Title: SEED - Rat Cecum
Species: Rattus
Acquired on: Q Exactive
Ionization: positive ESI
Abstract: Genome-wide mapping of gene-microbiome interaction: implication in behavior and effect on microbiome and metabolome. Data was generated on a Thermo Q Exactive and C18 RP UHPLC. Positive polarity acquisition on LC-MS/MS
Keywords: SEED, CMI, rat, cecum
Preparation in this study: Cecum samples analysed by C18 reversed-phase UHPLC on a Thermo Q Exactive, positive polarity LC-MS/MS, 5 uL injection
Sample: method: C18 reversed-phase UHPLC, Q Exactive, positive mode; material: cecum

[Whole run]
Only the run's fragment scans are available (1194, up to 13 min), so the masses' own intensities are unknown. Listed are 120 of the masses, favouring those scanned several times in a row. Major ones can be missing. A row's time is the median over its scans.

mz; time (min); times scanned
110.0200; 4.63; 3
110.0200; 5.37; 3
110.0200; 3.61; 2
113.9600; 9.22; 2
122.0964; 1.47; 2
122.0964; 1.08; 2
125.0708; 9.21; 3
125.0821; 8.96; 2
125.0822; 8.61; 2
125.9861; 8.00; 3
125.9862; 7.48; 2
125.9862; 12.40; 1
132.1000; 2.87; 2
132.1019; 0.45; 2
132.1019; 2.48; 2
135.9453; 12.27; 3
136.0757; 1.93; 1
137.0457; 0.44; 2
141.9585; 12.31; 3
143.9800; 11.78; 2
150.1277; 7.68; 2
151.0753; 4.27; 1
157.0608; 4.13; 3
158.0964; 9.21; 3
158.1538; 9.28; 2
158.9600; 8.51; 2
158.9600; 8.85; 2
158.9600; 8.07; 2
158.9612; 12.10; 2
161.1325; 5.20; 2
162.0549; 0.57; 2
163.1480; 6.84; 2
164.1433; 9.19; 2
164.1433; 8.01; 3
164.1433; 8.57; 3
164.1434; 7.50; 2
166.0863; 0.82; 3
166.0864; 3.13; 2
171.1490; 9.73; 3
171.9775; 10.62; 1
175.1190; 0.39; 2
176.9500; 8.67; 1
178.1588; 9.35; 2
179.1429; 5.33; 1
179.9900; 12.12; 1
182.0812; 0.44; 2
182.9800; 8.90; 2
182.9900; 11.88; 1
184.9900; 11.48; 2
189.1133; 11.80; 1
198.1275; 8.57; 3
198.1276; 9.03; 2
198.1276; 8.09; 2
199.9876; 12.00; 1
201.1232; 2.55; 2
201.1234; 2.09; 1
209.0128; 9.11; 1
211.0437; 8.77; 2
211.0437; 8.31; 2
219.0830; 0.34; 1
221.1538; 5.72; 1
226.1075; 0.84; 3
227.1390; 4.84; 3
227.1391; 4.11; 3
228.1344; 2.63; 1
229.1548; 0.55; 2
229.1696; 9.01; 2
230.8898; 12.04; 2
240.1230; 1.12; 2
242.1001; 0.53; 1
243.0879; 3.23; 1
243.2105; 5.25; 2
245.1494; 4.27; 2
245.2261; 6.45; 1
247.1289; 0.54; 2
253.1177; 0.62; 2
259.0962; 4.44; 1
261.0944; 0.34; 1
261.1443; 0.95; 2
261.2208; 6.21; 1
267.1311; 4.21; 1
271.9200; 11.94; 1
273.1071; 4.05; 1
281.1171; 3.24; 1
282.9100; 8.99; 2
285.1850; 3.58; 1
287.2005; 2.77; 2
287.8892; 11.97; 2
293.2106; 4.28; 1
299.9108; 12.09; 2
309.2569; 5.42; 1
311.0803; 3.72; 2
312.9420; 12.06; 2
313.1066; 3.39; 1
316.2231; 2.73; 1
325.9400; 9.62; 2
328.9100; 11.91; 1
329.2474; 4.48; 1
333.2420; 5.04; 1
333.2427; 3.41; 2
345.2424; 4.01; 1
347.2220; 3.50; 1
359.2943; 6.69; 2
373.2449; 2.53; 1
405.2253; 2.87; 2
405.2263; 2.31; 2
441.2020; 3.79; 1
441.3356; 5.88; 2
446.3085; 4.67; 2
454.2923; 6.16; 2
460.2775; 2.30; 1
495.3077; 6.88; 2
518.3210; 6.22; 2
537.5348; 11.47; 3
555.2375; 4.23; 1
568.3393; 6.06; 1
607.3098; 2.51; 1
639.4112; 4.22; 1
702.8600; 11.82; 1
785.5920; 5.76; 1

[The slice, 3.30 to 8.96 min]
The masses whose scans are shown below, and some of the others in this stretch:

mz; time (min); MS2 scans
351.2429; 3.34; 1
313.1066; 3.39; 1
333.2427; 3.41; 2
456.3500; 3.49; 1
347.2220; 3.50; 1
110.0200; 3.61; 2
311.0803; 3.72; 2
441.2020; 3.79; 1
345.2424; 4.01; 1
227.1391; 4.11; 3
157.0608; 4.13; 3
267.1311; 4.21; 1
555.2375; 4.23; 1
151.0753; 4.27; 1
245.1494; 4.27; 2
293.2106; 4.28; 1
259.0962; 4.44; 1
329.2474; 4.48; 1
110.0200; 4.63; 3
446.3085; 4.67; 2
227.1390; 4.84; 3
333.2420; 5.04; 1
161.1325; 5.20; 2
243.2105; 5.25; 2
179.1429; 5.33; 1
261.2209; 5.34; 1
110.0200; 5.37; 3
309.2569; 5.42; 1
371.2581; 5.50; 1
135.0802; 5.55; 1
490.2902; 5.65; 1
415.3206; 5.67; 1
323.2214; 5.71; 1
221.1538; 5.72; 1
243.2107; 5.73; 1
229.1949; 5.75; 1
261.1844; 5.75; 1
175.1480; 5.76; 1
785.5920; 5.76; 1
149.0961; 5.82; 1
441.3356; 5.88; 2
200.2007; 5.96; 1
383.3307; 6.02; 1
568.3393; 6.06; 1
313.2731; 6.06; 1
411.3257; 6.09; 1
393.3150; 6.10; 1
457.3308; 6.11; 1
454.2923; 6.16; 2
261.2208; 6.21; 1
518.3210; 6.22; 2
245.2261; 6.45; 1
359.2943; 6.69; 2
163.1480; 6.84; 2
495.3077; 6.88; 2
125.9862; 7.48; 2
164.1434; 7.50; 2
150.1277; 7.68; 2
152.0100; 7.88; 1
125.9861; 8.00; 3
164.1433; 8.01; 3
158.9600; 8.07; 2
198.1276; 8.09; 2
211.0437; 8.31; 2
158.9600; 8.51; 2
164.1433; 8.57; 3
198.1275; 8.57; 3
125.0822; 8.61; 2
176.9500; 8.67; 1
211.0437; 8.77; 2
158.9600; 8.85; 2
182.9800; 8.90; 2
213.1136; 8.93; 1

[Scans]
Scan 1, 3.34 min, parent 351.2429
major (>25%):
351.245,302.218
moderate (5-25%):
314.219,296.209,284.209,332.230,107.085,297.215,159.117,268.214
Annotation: Low-mass fragments fit 159.117 C12H15+, 107.085 C8H11+. No confident formula. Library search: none.

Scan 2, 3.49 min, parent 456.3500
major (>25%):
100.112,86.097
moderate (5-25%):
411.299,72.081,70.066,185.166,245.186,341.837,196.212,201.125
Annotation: Low-mass fragments fit 100.112 C6H14N+, 86.097 C5H12N+, 72.081 C4H10N+, 70.066 C4H8N+. Often a marker: 86.097 (leucine or isoleucine immonium); isomers are possible. Candidate ion formulas, none certain: C26H50NO3S+ 0.49. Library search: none.

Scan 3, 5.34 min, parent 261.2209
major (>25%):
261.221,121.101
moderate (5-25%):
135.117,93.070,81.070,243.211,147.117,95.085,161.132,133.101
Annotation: Composition C18H29O+; not identified further. Estimated probability 1.00.
Peaks: 261.221: C18H29O+ precursor; 243.211: C18H27+ loss of H2O; 161.132: C12H17+ loss of C6H12O; 147.117: C11H15+ loss of C7H14O; 135.117: C10H15+ loss of C8H14O; 133.101: C10H13+ loss of C8H16O; 121.101: C9H13+ loss of C9H16O; 95.085: C7H11+ loss of C11H18O; 93.070: C7H9+ loss of C11H20O; 81.070: C6H9+ loss of C12H20O

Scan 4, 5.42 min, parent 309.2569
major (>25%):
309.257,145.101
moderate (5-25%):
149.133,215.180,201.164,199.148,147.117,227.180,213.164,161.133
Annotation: Composition C23H33+; not identified further. Possibly formed in the source. Estimated probability 0.97.
Peaks: 309.257: C23H33+ precursor; 227.180: C17H23+ loss of C6H10; 215.180: C16H23+ loss of C7H10; 213.164: C16H21+ loss of C7H12; 201.164: C15H21+ loss of C8H12; 199.148: C15H19+ loss of C8H14; 161.133: C12H17+ loss of C11H16; 149.133: C11H17+ loss of C12H16; 147.117: C11H15+ loss of C12H18; 145.101: C11H13+ loss of C12H20

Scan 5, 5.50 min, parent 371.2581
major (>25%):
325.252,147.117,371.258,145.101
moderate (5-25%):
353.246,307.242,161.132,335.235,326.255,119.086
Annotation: Composition C24H35O3+; not identified further. Estimated probability 1.00. Likely class: Steroids and steroid derivatives.
Peaks: 371.258: C24H35O3+ precursor; 353.246: C24H33O2+ loss of H2O; 325.252: C23H33O+ loss of CH2O2; 307.242: C23H31+ loss of CH2O2 + H2O; 161.132: C12H17+; 147.117: C11H15+; 145.101: C11H13+; 119.086: C9H11+

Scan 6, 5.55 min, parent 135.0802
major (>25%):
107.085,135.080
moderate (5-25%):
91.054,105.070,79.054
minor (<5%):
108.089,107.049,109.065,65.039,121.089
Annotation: Composition C9H11O+; not identified further. Estimated probability 1.00. Likely class: Benzene and substituted derivatives.
Peaks: 135.080: C9H11O+ precursor; 107.085: C8H11+ loss of CO; 105.070: C8H9+ loss of CH2O; 91.054: C7H7+ loss of C2H4O; 79.054: C6H7+ loss of C3H4O

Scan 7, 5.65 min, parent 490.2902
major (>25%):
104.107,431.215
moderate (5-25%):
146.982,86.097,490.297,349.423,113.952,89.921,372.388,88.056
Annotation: Lipid LPC 14:0 (C22H46NO7P, [M+Na]+); chains and positions are not fixed. Estimated probability 0.97.
Peaks: 431.215: C19H37NaO7P+ loss of C3H9N; 146.982: C2H5NaO4P+; 104.107: C5H14NO+; 86.097: C5H12N+

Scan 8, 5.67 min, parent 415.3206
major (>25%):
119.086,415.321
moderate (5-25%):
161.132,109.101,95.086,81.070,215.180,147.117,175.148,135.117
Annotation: Composition C27H43O3+; not identified further. Estimated probability 1.00.
Peaks: 415.321: C27H43O3+ precursor; 215.180: C16H23+; 175.148: C13H19+; 161.132: C12H17+; 147.117: C11H15+; 135.117: C10H15+; 119.086: C9H11+; 109.101: C8H13+; 95.086: C7H11+; 81.070: C6H9+

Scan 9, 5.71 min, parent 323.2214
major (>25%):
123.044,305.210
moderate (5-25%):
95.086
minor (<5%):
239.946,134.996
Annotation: C19H31O4+; most likely C19H30O4 as [M+H]+. No structure assigned. Estimated probability 0.97.
Peaks: 305.210: C19H29O3+ loss of H2O; 123.044: C7H7O2+; 95.086: C7H11+

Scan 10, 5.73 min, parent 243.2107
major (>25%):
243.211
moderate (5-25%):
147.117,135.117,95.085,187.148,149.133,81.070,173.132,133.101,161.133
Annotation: Composition C18H27+; not identified further. Estimated probability 1.00.
Peaks: 243.211: C18H27+ precursor; 187.148: C14H19+ loss of C4H8; 173.132: C13H17+ loss of C5H10; 161.133: C12H17+ loss of C6H10; 149.133: C11H17+ loss of C7H10; 147.117: C11H15+ loss of C7H12; 135.117: C10H15+ loss of C8H12; 133.101: C10H13+ loss of C8H14; 95.085: C7H11+ loss of C11H16; 81.070: C6H9+ loss of C12H18

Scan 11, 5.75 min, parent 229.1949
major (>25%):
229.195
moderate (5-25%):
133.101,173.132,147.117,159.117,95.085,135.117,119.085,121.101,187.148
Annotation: Composition C17H25+; not identified further. Estimated probability 0.99.
Peaks: 229.195: C17H25+ precursor; 187.148: C14H19+ loss of C3H6; 173.132: C13H17+ loss of C4H8; 159.117: C12H15+ loss of C5H10; 147.117: C11H15+ loss of C6H10; 135.117: C10H15+ loss of C7H10; 133.101: C10H13+ loss of C7H12; 121.101: C9H13+ loss of C8H12; 119.085: C9H11+ loss of C8H14; 95.085: C7H11+ loss of C10H14

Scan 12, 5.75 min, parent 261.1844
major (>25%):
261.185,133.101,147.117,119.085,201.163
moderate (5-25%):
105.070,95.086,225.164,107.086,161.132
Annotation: Composition C17H25O2+; not identified further. Possibly formed in the source. Estimated probability 1.00.
Peaks: 261.185: C17H25O2+ precursor; 225.164: C17H21+ loss of 2 H2O; 201.163: C15H21+ loss of C2H4O2; 161.132: C12H17+ loss of C5H8O2; 147.117: C11H15+ loss of C6H10O2; 133.101: C10H13+ loss of C7H12O2; 119.085: C9H11+ loss of C8H14O2; 107.086: C8H11+ loss of C9H14O2; 105.070: C8H9+ loss of C9H16O2; 95.086: C7H11+ loss of C10H14O2

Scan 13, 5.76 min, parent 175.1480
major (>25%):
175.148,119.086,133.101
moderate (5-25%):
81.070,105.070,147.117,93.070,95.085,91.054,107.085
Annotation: Composition C13H19+; not identified further. Estimated probability 1.00.
Peaks: 175.148: C13H19+ precursor; 147.117: C11H15+ loss of C2H4; 133.101: C10H13+ loss of C3H6; 119.086: C9H11+ loss of C4H8; 107.085: C8H11+ loss of C5H8; 105.070: C8H9+ loss of C5H10; 95.085: C7H11+ loss of C6H8; 93.070: C7H9+ loss of C6H10; 91.054: C7H7+ loss of C6H12; 81.070: C6H9+ loss of C7H10
Chance of each structure for C13H20O [M+H-H2O]+: 2,5,5-trimethyl-1,3,6,7-tetrahydronaphthalen-2-ol, CC1(O)CC=C2C(=CCCC2(C)C)C1: 0.12; CC1=CC2=CC(O)CC(C)(C)C2CC1 (in silico): 0.03; something else: 0.85

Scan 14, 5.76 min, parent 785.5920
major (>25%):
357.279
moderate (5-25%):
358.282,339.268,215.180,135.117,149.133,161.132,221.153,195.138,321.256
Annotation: Composition C48H81O8+; not identified further. Estimated probability 1.00. Likely class: Steroids and steroid derivatives.
Peaks: 357.279: C24H37O2+; 339.268: C24H35O+; 321.256: C24H33+; 221.153: C14H21O2+; 215.180: C16H23+; 195.138: C12H19O2+; 161.132: C12H17+; 149.133: C11H17+; 135.117: C10H15+

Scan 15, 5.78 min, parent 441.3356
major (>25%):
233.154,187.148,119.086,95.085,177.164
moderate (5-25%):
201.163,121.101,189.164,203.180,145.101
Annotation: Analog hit: Obeticholic acid | CCC1C(O)C2C3CCC(C(C)CCC(=O)O)C3(C)CCC2C2(C)CCC(O)CC12 | [M+H-2H2O]+ | delta +56.0262 | +C3H4O. Ion formula C29H45O3+. The link is tentative.
Peaks: 233.154: C15H21O2+; 203.180: C15H23+; 201.163: C15H21+; 189.164: C14H21+; 187.148: C14H19+; 177.164: C13H21+; 145.101: C11H13+; 121.101: C9H13+; 119.086: C9H11+; 95.085: C7H11+

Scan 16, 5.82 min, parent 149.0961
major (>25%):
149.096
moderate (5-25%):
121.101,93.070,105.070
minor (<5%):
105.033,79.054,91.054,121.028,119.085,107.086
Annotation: Composition C10H13O+; not identified further. Estimated probability 1.00.
Peaks: 149.096: C10H13O+ precursor; 121.101: C9H13+ loss of CO; 119.085: C9H11+ loss of CH2O; 107.086: C8H11+ loss of C2H2O; 105.070: C8H9+ loss of C2H4O; 105.033: C7H5O+ loss of C3H8; 93.070: C7H9+ loss of C3H4O; 91.054: C7H7+ loss of C3H6O; 79.054: C6H7+ loss of C4H6O

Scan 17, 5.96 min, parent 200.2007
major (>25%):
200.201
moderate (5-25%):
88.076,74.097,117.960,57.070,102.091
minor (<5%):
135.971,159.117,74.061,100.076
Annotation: C12H26NO+; most likely C12H25NO as [M+H]+. No structure assigned. Estimated probability 0.99. Likely class: Fatty Acyls.
Peaks: 200.201: C12H26NO+ precursor; 102.091: C5H12NO+ loss of C7H14; 100.076: C5H10NO+ loss of C7H16; 88.076: C4H10NO+ loss of C8H16; 74.097: C4H12N+ loss of C8H14O; 74.061: C3H8NO+ loss of C9H18; 57.070: C4H9+ loss of C8H17NO
Chance of each structure for C12H25NO [M+H]+: N,N-diethyloctanamide, CCCCCCCC(=O)N(CC)CC: 0.09; Dodecanamide, CCCCCCCCCCCC(N)=O: 0.07; something else: 0.84

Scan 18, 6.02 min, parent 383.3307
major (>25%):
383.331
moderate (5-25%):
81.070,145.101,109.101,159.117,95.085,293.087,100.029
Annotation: Composition C27H43O+; not identified further. Estimated probability 0.96.
Peaks: 383.331: C27H43O+ precursor; 159.117: C12H15+; 145.101: C11H13+; 109.101: C8H13+; 95.085: C7H11+; 81.070: C6H9+
Chance of each structure: CC(C)CCCC(C)C1CCC2C3C(C=O)=C4C=CCCC4(C)C3CCC12C as [M+H]+: 0.15; 20,22-dihydroxycholesterol, CC(C)CCC(O)C(C)(O)C1CCC2C3CC=C4CC(O)CCC4(C)C3CCC21C as [M+H-2H2O]+: 0.12; CC(C)CCCC(C)C1CCC2C3C=CC4=CCCC(=O)C4(C)C3CCC12C as [M+H]+: 0.07; CC(C=O)CCCC(C)C1CCC2C3=CC=C4CCCCC4(C)C3CCC21C as [M+H]+: 0.05; something else: 0.61

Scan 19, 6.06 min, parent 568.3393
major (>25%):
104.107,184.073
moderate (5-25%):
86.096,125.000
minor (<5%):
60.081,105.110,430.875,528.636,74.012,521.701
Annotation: Level 3: LPC 22:6 | C30H50NO7P | [M+H]+.
Peaks: 184.073: C5H15NO4P+; 125.000: C2H6O4P+; 104.107: C5H14NO+; 86.096: C5H12N+

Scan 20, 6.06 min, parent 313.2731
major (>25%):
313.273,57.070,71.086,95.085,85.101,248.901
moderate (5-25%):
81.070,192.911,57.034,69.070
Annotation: Composition C19H37O3+; not identified further. Estimated probability 1.00. Likely class: Glycerolipids. Possibly formed in the source.
Peaks: 313.273: C19H37O3+ precursor; 95.085: C7H11+; 85.101: C6H13+; 81.070: C6H9+; 71.086: C5H11+; 69.070: C5H9+; 57.070: C4H9+; 57.034: C3H5O+

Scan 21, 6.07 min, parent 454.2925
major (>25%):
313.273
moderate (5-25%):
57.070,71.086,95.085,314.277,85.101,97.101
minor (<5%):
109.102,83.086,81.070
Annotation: Fragments are those of a lysophosphatidylethanolamine. Mass fits LPE 16:0, C21H44NO7P, as [M+H]+.
Peaks: 313.273: C19H37O3+ loss of C2H8NO4P; 109.102: C8H13+; 97.101: C7H13+; 95.085: C7H11+; 85.101: C6H13+; 83.086: C6H11+; 81.070: C6H9+; 71.086: C5H11+; 57.070: C4H9+

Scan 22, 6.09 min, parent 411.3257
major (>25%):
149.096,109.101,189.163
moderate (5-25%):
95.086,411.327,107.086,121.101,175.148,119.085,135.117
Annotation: Composition C28H43O2+; not identified further. Estimated probability 0.99.
Peaks: 411.327: C28H43O2+ precursor; 189.163: C14H21+; 175.148: C13H19+; 149.096: C10H13O+; 135.117: C10H15+; 121.101: C9H13+; 119.085: C9H11+; 109.101: C8H13+; 107.086: C8H11+; 95.086: C7H11+

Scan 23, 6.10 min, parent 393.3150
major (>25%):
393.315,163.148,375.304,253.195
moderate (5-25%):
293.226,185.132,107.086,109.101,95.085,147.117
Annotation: Composition C28H41O+; not identified further. Estimated probability 0.90.
Peaks: 393.315: C28H41O+ precursor; 375.304: C28H39+ loss of H2O; 293.226: C22H29+ loss of C6H12O; 253.195: C19H25+ loss of C9H16O; 185.132: C14H17+; 163.148: C12H19+; 147.117: C11H15+; 109.101: C8H13+; 107.086: C8H11+; 95.085: C7H11+

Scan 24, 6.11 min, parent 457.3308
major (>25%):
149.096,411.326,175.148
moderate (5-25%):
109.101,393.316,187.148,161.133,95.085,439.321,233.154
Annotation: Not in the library, but it fragments like Betulonic acid (C=C(C)C1CCC2(C(=O)O)CCC3(C)C(CCC4C5(C)CCC(=O)C(C)(C)C5CCC43C)C12) offset by +1.9793 = +O -CH2. That gives C29H44O4 ([M+H]+). Treat the relationship as a lead only.
Peaks: 439.321: C29H43O3+ loss of H2O; 411.326: C28H43O2+ loss of CH2O2; 393.316: C28H41O+ loss of CH2O2 + H2O; 233.154: C15H21O2+; 187.148: C14H19+; 175.148: C13H19+; 161.133: C12H17+; 149.096: C10H13O+; 109.101: C8H13+; 95.085: C7H11+

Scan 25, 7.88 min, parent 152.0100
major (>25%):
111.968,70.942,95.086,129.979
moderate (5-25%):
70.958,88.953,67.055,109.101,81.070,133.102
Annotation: No confident formula. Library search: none.

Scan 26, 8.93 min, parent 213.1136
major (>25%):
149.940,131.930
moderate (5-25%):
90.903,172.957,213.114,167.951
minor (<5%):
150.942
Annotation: Likely inorganic or metal-containing ion. Estimated probability 0.80.

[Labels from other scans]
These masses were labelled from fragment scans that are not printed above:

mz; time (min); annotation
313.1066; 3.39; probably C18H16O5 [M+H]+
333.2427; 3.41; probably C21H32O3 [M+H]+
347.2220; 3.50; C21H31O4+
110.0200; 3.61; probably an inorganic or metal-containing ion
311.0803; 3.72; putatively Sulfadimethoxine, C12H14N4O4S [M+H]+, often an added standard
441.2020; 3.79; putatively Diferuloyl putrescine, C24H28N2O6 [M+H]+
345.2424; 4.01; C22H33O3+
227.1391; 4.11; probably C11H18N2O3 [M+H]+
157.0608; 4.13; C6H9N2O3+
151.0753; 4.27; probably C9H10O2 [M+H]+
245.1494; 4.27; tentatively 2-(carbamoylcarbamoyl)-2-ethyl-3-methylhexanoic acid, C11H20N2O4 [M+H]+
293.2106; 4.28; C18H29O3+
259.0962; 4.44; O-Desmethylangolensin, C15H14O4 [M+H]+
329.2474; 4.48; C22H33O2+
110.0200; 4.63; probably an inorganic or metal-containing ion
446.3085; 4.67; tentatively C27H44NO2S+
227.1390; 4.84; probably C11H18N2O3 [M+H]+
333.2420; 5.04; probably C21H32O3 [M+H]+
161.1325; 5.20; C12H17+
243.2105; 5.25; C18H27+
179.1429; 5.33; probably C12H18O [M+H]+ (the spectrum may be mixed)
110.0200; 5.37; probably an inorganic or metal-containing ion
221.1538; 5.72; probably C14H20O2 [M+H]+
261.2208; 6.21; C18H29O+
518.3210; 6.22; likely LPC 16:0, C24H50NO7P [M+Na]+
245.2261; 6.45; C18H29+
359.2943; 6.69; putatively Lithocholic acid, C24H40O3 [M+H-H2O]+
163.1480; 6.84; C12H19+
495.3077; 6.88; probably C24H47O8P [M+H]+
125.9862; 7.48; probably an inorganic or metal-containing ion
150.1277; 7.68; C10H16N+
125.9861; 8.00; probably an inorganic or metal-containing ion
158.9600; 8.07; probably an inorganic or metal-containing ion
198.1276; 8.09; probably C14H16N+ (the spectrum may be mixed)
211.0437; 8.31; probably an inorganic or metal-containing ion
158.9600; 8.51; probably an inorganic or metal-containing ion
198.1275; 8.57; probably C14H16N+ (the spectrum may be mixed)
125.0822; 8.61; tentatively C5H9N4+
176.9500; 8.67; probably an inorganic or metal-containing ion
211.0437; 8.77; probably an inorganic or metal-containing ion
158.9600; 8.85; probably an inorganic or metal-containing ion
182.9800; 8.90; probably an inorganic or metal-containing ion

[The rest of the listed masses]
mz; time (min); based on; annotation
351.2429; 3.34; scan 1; no label
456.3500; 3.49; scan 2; no label
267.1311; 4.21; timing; probably [M+Na]+ of the molecule that gives 245.1494 (C11H20N2O4)
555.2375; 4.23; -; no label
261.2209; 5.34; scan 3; C18H29O+
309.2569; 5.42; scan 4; probably C23H33+
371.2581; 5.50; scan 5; C24H35O3+
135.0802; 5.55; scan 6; C9H11O+
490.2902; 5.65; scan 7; LPC 14:0, C22H46NO7P [M+Na]+
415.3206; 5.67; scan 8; C27H43O3+
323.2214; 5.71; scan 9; probably C19H30O4 [M+H]+
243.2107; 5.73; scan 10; C18H27+
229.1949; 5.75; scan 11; C17H25+
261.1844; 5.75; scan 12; C17H25O2+
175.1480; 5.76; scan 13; C13H19+
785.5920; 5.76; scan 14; C48H81O8+
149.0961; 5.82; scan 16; C10H13O+
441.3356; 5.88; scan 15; C29H45O3+
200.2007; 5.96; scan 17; probably C12H25NO [M+H]+
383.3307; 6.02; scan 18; C27H43O+
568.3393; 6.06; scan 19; LPC 22:6, C30H50NO7P [M+H]+
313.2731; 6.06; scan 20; C19H37O3+
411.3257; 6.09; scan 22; C28H43O2+
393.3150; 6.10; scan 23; C28H41O+
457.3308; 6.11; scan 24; probably C29H44O4 [M+H]+
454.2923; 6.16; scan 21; LPE 16:0, C21H44NO7P [M+H]+
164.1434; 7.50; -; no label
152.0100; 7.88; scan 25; no label
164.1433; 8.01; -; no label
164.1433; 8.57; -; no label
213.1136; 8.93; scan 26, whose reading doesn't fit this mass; no label

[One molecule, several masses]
- At 4.27 min, 2 masses probably come from one molecule, tentatively 2-(carbamoylcarbamoyl)-2-ethyl-3-methylhexanoic acid (C11H20N2O4): 245.1494 [M+H]+ and 267.1311 [M+Na]+.